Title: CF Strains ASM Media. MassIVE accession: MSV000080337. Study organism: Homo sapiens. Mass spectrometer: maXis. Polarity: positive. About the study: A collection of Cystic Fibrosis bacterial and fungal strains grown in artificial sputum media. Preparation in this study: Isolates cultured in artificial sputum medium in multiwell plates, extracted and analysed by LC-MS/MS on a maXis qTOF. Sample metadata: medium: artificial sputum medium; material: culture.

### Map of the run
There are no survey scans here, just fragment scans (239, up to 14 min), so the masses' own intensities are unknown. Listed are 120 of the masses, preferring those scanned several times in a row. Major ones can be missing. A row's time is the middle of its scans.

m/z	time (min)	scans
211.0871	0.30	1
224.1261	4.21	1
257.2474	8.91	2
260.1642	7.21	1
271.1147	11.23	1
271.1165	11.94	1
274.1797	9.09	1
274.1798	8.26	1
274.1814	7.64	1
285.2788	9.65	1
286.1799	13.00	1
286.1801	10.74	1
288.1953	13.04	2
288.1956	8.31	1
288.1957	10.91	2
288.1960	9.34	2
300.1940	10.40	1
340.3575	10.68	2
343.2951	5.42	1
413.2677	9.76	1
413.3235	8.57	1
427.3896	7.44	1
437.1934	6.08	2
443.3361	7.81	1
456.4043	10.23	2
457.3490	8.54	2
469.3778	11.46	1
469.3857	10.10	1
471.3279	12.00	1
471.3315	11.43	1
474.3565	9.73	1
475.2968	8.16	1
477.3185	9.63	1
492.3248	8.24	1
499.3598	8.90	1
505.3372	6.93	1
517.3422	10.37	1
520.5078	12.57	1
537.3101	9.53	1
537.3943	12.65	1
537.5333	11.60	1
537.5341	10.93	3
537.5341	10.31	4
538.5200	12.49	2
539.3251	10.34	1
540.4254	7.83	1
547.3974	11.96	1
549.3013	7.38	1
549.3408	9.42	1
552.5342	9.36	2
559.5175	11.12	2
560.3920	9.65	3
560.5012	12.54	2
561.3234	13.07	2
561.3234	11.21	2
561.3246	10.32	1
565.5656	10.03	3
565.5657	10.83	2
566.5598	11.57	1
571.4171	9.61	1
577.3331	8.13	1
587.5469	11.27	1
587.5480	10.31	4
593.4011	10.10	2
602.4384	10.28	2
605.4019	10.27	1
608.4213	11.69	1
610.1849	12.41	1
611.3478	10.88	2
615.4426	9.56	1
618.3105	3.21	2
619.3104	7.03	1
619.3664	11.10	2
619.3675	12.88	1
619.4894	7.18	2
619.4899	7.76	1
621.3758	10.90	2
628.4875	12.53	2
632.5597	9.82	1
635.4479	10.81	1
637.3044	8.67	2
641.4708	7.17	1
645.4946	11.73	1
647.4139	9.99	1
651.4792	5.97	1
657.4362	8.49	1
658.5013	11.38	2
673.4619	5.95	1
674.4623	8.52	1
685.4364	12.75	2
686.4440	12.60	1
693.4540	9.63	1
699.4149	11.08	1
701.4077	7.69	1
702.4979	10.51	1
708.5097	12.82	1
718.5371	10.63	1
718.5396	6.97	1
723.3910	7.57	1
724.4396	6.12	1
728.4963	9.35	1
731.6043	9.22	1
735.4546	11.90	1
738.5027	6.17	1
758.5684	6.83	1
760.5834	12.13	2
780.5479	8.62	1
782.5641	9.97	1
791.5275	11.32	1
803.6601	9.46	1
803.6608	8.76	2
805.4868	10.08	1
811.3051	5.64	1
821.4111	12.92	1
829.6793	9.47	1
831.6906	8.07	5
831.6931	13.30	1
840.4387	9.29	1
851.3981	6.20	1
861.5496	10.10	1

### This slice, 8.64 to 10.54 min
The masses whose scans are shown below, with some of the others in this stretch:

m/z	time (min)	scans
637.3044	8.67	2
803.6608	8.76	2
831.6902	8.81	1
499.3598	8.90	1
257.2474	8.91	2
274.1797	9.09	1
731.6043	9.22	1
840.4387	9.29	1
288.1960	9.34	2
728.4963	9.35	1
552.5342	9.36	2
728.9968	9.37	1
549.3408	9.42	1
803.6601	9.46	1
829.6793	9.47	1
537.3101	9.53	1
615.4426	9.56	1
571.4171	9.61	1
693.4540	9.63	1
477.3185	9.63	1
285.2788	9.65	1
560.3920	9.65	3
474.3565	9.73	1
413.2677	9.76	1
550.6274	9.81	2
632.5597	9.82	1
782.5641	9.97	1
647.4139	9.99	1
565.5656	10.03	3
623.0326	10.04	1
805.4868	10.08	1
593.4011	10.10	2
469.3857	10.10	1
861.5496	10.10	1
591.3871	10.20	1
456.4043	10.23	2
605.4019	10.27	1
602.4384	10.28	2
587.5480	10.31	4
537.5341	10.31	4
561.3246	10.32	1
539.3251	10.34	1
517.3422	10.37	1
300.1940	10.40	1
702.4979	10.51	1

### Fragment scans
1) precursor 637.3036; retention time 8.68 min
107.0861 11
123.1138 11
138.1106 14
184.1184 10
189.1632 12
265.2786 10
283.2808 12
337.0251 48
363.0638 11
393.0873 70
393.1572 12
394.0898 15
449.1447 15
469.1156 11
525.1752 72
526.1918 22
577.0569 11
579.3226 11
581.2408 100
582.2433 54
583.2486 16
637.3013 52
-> Losses from the precursor: C4H8 to 581.2408. Fragments with one fitting formula: 107.0861 C8H11+. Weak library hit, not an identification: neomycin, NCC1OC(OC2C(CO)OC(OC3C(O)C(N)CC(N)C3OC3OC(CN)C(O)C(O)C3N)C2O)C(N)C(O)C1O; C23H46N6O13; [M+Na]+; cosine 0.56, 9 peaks.

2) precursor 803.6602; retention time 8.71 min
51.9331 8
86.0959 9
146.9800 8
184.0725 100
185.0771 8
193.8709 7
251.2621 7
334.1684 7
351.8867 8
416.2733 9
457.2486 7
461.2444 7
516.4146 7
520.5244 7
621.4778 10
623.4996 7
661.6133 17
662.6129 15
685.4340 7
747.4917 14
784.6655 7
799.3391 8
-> Best ion formula, uncertain: C45H92N2O7P+. This scan alone may not settle the call.
Assigned peaks: 623.4996 C34H72O7P+; 516.4146 C29H59NO4P+; 184.0725 C5H15NO4P+; 86.0959 C5H12N+

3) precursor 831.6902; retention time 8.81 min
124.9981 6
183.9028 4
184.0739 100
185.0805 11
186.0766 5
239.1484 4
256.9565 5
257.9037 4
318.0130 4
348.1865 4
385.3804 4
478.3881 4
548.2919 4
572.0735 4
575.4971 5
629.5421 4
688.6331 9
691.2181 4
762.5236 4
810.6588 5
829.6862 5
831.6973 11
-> Best ion formula, uncertain: C47H96N2O7P+. This scan alone may not settle the call.
Assigned peaks: 831.6973 precursor; 185.0805 C9H13O4+; 184.0739 C5H15NO4P+; 124.9981 C4HN2O3+

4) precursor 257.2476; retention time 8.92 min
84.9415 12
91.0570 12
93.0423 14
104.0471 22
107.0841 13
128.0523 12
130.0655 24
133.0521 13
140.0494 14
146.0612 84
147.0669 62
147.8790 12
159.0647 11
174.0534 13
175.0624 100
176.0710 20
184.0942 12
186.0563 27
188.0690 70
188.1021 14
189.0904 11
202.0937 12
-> Best ion formula, uncertain: C16H33O2+. Some main peaks are unassigned, so the spectrum may be mixed.

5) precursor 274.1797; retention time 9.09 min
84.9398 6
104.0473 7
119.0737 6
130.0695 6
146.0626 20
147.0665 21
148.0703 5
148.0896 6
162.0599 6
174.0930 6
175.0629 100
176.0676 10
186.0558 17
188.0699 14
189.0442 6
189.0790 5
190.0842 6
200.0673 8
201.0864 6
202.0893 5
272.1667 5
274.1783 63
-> C17H24NO2+; most likely C17H23NO2 as [M+H]+. No structure assigned. This scan alone may not settle the call.
Assigned peaks: 274.1783 precursor; 188.0699 C11H10NO2+

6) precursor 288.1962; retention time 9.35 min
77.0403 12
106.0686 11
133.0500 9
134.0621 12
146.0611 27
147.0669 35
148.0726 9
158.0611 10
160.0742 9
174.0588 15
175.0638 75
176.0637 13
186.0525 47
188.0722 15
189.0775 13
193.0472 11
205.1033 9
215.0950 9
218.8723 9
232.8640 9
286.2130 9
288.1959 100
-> The ion is C18H26NO2+.

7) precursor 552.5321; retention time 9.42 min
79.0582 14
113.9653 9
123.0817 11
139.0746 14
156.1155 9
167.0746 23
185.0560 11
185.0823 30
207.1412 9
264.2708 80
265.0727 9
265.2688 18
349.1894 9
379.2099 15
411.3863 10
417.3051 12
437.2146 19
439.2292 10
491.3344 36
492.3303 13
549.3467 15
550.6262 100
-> The ion is C35H70NO3+. This scan alone may not settle the call. Some main peaks are unassigned, so the spectrum may be mixed.

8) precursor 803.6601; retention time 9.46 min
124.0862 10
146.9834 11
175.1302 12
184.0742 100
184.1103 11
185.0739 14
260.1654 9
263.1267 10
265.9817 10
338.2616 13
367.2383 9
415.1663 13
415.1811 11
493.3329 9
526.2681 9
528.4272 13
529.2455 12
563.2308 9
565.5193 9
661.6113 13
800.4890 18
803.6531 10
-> Likely the lipid SM 40:1;O3 (C45H91N2O7P, [M+H]+). This scan alone may not settle the call.
Assigned peaks: 493.3329 C25H50O7P+; 263.1267 C15H19O4+; 260.1654 C16H22NO2+; 184.1103 C6H19NO3P+; 146.9834 C4H4O4P+

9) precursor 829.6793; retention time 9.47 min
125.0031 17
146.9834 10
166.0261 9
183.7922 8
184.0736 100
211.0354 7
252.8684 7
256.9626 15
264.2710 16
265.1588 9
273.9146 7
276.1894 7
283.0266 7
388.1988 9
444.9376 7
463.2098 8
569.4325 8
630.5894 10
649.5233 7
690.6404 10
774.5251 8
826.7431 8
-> C47H94N2O7P+; most likely C47H93N2O7P as [M+H]+. No structure assigned.
Assigned peaks: 690.6404 C44H84NO4+; 649.5233 C35H74N2O6P+; 265.1588 C19H21O+; 184.0736 C5H15NO4P+; 166.0261 C4H9NO4P+; 146.9834 C4H4O4P+

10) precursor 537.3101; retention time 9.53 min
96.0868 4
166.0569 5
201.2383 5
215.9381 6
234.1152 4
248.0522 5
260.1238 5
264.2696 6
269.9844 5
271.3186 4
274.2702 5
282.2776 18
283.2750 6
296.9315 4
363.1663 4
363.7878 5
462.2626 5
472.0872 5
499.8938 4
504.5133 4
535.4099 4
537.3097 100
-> Best ion formula, uncertain: C31H47NaO4P+. Another ion of the same compound would help confirm this.

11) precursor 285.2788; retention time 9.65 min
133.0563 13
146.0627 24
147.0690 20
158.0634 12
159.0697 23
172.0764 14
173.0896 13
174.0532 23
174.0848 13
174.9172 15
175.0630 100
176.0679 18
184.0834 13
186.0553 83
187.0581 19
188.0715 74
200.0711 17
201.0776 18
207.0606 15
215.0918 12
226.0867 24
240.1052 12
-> Best ion formula, uncertain: C18H37O2+. Some main peaks are unassigned, so the spectrum may be mixed.

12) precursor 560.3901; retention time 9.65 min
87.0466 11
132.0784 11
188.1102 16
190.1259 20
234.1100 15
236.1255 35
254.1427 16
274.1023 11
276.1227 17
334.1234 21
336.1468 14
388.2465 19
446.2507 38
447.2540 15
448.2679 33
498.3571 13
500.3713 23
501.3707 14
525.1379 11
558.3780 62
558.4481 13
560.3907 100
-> Best ion formula, uncertain: C31H55NNaO6+. This scan alone may not settle the call.

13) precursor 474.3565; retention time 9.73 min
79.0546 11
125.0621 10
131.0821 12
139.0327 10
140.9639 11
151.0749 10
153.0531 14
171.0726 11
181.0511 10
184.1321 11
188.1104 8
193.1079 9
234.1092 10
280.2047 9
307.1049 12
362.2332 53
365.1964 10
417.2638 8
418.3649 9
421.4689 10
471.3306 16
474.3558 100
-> Best ion formula, uncertain: C29H48NO4+. This scan alone may not settle the call.

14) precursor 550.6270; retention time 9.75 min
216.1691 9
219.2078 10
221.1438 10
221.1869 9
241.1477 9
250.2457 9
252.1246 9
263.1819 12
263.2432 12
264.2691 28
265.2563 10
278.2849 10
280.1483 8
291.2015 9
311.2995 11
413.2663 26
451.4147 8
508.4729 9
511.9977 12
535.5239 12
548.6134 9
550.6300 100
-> Best ion formula, uncertain: C38H80N+.

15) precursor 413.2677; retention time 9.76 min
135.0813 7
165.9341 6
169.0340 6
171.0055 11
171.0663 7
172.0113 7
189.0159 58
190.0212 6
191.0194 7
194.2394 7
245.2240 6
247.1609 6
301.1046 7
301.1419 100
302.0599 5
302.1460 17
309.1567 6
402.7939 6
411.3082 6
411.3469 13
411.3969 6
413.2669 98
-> [M+Na]+ of C24H38O4; a weak lead is Dioctyl Phthalate, CCCCCCCCOC(=O)c1ccccc1C(=O)OCCCCCCCC or something close to it. Class: Benzene and substituted derivatives.
Candidates for C24H38O4 [M+Na]+, with the chance of each: Dioctyl Phthalate, CCCCCCCCOC(=O)c1ccccc1C(=O)OCCCCCCCC (32%); Diisooctyl phthalate, CC(C)CCCCCOC(=O)c1ccccc1C(=O)OCCCCCC(C)C (20%); CCCCCCC(C)OC(=O)c1ccccc1C(=O)OC(C)CCCCCC (4%); other (44%)
Assigned peaks: 413.2669 precursor; 301.1419 C16H22NaO4+; 189.0159 C8H6NaO4+; 171.0663 C8H11O4+; 135.0813 C9H11O+

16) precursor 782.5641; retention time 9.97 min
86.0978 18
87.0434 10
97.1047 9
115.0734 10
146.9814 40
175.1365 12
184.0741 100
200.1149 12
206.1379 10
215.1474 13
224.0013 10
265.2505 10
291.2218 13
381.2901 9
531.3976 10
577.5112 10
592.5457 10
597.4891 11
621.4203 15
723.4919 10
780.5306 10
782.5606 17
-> Best ion formula, uncertain: C42H82NNaO8P+.
Assigned peaks: 782.5606 precursor; 723.4919 C39H73NaO8P+; 206.1379 C9H20NO4+; 146.9814 C2H5NaO4P+; 87.0434 C4H7O2+; 86.0978 C5H12N+

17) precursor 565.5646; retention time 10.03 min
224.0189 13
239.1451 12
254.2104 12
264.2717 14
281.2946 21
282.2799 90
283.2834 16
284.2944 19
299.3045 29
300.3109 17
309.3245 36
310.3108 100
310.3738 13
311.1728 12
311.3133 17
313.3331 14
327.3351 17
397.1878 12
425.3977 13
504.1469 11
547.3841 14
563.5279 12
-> [M+H]+ of C36H72N2O2; a weak lead is N-[2-(hexadecanoylamino)ethyl]octadecanamide, CCCCCCCCCCCCCCCCCC(=O)NCCNC(=O)CCCCCCCCCCCCCCC or something close to it. This scan alone may not settle the call.
Assigned peaks: 327.3351 C20H43N2O+; 310.3108 C20H40NO+; 309.3245 C20H41N2+; 299.3045 C18H39N2O+; 284.2944 C18H38NO+; 282.2799 C18H36NO+; 281.2946 C18H37N2+; 254.2104 C15H28NO2+

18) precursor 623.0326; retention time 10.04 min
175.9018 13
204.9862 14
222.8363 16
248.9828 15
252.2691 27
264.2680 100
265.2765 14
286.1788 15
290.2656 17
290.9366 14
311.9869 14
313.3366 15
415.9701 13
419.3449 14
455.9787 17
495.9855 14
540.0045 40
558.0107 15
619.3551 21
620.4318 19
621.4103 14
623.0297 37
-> Unassigned.

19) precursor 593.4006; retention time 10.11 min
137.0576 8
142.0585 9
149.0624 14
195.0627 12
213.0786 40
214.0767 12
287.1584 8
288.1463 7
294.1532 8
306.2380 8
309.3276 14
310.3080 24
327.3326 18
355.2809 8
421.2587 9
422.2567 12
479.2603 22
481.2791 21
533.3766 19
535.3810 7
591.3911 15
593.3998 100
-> The ion is C32H58NaO8+. This scan alone may not settle the call.

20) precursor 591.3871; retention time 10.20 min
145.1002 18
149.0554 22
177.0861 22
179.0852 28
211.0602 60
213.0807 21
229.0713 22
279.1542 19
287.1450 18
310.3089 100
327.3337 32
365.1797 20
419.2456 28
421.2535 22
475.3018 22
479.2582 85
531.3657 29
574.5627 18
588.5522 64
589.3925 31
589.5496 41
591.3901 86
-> Losses from the precursor: C2H4O2 to 531.3657.

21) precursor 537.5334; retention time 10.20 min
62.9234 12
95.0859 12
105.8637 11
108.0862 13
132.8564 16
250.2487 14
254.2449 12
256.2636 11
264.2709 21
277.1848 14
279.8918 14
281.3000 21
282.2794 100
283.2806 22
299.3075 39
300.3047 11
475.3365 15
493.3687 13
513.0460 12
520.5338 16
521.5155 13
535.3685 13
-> Best ion formula, uncertain: C34H69N2O2+.

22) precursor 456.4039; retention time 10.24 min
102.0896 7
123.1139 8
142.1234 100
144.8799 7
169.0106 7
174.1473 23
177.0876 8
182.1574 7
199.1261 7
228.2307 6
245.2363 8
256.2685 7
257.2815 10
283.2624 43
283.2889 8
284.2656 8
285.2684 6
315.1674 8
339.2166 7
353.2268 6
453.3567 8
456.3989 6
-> Best ion formula, uncertain: C27H54NO4+.
Assigned peaks: 283.2624 C18H35O2+; 228.2307 C14H30NO+; 142.1234 C8H16NO+

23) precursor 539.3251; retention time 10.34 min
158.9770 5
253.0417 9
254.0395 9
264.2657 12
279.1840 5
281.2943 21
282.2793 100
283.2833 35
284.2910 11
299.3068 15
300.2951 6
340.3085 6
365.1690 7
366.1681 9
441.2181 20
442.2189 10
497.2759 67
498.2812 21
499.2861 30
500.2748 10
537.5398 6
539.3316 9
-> Best ion formula, uncertain: C31H49NaO4P+. Another ion of the same compound would help confirm this. Some main peaks are unassigned, so the spectrum may be mixed.

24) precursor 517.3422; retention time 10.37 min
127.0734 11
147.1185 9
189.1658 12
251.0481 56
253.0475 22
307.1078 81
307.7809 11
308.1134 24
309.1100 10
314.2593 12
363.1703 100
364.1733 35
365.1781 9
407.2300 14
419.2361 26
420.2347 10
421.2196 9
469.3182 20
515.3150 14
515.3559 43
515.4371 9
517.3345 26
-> The ion is C31H50O4P+. This scan alone may not settle the call.

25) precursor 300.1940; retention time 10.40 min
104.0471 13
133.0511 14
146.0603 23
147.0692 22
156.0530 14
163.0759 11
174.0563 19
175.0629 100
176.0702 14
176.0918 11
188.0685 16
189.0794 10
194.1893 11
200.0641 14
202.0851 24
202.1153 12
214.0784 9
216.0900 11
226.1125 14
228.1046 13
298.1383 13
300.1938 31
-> Formula candidates: C19H26NO2+, score 0.39.

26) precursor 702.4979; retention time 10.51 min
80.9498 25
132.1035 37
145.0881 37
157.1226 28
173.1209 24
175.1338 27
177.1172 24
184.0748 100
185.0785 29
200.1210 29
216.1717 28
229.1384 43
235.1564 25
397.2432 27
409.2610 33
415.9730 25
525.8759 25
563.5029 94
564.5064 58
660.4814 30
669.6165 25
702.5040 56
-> Not annotated.

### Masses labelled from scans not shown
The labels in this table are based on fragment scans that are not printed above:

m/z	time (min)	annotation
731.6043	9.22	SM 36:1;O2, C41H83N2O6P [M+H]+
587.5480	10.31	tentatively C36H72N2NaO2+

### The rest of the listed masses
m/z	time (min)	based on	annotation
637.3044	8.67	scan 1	no label
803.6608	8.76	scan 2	tentatively C45H92N2O7P+
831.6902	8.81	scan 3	tentatively C47H96N2O7P+
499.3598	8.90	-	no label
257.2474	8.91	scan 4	tentatively C16H33O2+ (the spectrum may be mixed)
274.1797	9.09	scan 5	probably C17H23NO2 [M+H]+
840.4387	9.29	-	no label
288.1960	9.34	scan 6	probably C18H26NO2+
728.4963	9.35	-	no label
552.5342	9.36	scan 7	probably C35H70NO3+ (the spectrum may be mixed)
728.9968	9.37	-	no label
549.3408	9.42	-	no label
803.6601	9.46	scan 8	likely SM 40:1;O3, C45H91N2O7P [M+H]+
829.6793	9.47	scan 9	probably C47H93N2O7P [M+H]+
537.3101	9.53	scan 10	tentatively C31H47NaO4P+
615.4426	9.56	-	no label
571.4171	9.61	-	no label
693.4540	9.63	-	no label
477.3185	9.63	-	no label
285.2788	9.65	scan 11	tentatively C18H37O2+ (the spectrum may be mixed)
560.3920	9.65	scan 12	tentatively C31H55NNaO6+
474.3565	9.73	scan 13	tentatively C29H48NO4+
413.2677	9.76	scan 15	tentatively Dioctyl Phthalate or an isomer, C24H38O4 [M+Na]+, usually a lab contaminant
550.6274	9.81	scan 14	tentatively C38H80N+
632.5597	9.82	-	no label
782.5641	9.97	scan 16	tentatively C42H82NNaO8P+
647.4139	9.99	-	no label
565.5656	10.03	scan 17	tentatively N-[2-(hexadecanoylamino)ethyl]octadecanamide or an isomer, C36H72N2O2 [M+H]+, usually a lab contaminant
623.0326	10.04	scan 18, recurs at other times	no label (perhaps background, or a peak's tail)
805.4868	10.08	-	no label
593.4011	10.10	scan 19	probably C32H58NaO8+
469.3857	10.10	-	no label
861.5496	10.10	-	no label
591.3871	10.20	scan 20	no label
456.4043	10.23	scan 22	tentatively C27H54NO4+
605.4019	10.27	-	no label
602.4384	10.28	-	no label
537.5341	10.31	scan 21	tentatively C34H69N2O2+
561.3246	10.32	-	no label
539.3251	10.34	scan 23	tentatively C31H49NaO4P+ (the spectrum may be mixed)
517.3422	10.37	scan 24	probably C31H50O4P+
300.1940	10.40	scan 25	no label
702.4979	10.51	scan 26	no label